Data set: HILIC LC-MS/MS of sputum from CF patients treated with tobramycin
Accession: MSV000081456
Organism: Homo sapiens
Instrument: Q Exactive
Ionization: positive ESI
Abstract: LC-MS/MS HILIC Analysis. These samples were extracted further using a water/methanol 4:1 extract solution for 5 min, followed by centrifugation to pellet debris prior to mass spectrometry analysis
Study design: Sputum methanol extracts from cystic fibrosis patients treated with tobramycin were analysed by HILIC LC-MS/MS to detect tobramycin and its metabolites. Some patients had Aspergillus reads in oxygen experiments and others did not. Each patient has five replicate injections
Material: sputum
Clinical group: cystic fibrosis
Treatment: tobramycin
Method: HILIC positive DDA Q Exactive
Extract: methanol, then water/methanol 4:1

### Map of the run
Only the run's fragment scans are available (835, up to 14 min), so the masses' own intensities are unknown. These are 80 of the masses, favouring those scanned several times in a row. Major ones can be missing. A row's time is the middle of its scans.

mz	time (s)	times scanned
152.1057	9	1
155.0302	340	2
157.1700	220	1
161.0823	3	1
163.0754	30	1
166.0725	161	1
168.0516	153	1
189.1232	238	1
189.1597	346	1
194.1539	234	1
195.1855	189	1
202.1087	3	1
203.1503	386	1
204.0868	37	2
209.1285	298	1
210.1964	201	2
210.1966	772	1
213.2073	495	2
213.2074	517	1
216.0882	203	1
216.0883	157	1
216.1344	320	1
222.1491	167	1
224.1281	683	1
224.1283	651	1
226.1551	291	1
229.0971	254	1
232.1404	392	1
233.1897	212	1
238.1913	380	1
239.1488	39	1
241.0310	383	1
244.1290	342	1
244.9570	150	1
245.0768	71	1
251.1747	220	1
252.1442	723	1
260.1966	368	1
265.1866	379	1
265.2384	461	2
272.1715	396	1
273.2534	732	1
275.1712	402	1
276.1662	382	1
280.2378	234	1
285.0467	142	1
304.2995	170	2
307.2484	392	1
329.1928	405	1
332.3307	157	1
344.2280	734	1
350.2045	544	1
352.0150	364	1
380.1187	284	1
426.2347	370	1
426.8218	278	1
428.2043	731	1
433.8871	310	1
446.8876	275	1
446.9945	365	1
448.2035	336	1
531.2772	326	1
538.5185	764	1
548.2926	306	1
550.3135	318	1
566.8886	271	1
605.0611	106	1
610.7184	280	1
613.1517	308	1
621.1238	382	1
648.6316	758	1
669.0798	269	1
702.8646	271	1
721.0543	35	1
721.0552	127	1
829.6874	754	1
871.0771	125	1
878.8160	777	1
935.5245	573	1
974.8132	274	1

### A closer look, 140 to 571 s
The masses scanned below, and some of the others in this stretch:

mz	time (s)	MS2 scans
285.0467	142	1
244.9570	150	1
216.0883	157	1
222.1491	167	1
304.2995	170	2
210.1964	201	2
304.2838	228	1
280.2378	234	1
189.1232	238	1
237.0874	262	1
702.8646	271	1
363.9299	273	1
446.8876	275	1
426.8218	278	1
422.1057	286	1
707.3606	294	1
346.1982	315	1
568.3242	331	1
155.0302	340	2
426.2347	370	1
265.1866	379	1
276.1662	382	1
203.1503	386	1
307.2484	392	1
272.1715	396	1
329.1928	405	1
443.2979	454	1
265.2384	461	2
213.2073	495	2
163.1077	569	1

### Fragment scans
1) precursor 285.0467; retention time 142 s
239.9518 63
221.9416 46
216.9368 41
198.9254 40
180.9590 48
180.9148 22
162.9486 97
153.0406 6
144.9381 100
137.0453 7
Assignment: Reads as inorganic or metal-containing ion.

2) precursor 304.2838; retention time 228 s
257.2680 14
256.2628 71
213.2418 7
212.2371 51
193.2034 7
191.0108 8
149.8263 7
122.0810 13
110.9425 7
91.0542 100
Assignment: By mass alone: 122.0810 C4H12NO3+, 91.0542 C7H7+. Often a marker: 91.0542 (benzyl or tropylium); isomers are possible. Ranked ion formulas (unconfirmed): C17H38NO3+ 0.50. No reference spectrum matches.

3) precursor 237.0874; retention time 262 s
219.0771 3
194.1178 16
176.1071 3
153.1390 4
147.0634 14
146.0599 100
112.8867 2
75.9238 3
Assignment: Best ion formula, uncertain: C11H13N2O4+. The call may need more than this one scan.
Fragment ions: 146.0599 C9H8NO+ (C2H5NO3 lost)

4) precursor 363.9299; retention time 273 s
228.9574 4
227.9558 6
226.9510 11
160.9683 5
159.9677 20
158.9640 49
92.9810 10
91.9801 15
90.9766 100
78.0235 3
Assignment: Reads as inorganic or metal-containing ion.

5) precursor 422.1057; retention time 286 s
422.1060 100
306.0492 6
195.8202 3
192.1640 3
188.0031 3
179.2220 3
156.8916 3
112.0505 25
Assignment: Best ion formula, uncertain: C14H25KNO11+. Another ion of the same compound would help confirm this.

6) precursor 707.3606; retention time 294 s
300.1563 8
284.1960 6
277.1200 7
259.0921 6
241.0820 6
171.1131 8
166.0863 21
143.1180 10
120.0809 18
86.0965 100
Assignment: By mass alone: 143.1180 C7H15N2O+, 120.0809 C8H10N+, 86.0965 C5H12N+. Often a marker: 120.0809 (phenylalanine immonium), 86.0965 (leucine or isoleucine immonium); isomers are possible. Formula: undetermined. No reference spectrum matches.

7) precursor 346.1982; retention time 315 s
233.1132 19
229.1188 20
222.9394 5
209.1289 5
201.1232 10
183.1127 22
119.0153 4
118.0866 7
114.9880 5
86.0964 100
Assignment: Tentatively Leu-Asp-Val, CC(C)CC(N)C(=O)NC(CC(=O)O)C(=O)NC(C(=O)O)C(C)C or a related isomer (C15H27N3O6, [M+H]+).
Possible structures for C15H27N3O6 [M+H]+ (probability): Leu-Asp-Val, CC(C)CC(N)C(=O)NC(CC(=O)O)C(=O)NC(C(=O)O)C(C)C: 22%; Ile-Asp-Val, CCC(C)C(N)C(=O)NC(CC(=O)O)C(=O)NC(C(=O)O)C(C)C: 4%; other: 74%
Fragment ions: 86.0964 C5H12N+; 118.0866 C5H12NO2+; 183.1127 C9H15N2O2+; 201.1232 C9H17N2O3+; 209.1289 C11H17N2O2+; 229.1188 C10H17N2O4+; 233.1132 C9H17N2O5+

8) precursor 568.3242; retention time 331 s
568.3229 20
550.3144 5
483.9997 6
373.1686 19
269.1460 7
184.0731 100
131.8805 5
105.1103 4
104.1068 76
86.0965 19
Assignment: A weak lead: PC 18:1;O2, C26H50NO10P, [M+H]+.
Fragment ions: 86.0965 C5H12N+; 104.1068 C5H14NO+; 184.0731 C5H15NO4P+; 550.3144 C26H49NO9P+ (H2O lost); 568.3229 precursor

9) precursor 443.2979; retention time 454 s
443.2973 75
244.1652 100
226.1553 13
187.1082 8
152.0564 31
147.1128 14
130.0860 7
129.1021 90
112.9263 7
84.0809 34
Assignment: Tentatively CC(NC(=O)C(N)CCCCN)C(=O)N1CCCC1C(=O)NC(CCCCN)C(=O)O or a related isomer (C20H38N6O5, [M+H]+). Likely class: Polypeptides.
Fragment ions: 84.0809 C5H10N+; 129.1021 C6H13N2O+; 130.0860 C6H12NO2+; 147.1128 C6H15N2O2+; 152.0564 C5H6N5O+; 187.1082 C8H15N2O3+; 226.1553 C11H20N3O2+; 244.1652 C11H22N3O3+; 443.2973 precursor

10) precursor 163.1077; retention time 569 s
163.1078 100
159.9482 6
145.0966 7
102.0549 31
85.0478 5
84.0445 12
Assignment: C6H15N2O3+; most likely C6H14N2O3 as [M+H]+. No structure assigned.
Possible structures for C6H14N2O3 [M+H]+ (probability): NCCOC(=O)CC(O)CN (in silico): 13%; 2-amino-4-(2-amino-ethoxy)-butyric acid, NCCOCCC(N)C(=O)O: 8%; other: 79%
Fragment ions: 84.0445 C4H6NO+; 102.0549 C4H8NO2+ (C2H7NO lost); 145.0966 C6H13N2O2+ (H2O lost); 163.1078 precursor

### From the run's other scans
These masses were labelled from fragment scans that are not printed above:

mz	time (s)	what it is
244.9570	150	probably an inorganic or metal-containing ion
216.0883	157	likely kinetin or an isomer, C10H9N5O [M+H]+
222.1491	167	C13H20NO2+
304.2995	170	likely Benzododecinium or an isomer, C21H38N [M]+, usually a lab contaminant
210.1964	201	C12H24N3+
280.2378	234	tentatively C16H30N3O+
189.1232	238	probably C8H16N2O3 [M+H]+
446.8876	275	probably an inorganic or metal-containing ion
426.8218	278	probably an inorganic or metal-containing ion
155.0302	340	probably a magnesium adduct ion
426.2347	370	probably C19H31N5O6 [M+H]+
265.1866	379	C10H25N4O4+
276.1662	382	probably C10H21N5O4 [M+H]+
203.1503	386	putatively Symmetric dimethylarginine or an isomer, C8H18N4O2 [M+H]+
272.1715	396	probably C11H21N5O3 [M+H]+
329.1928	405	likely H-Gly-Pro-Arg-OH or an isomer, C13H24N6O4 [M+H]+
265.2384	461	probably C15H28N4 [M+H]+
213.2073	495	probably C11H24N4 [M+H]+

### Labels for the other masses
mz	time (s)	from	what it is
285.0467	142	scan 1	probably an inorganic or metal-containing ion
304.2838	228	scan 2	unknown
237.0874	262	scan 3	tentatively C11H13N2O4+
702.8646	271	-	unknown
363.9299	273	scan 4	probably an inorganic or metal-containing ion
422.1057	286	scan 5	tentatively C14H25KNO11+
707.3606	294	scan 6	unknown
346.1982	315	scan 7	tentatively Leu-Asp-Val or an isomer, C15H27N3O6 [M+H]+
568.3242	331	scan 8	tentatively PC 18:1;O2, C26H50NO10P [M+H]+
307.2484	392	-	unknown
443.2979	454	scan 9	tentatively CC(NC(=O)C(N)CCCCN)C(=O)N1CCCC1C(=O)NC(CCCCN)C(=O)O or an isomer, C20H38N6O5 [M+H]+
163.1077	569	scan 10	probably C6H14N2O3 [M+H]+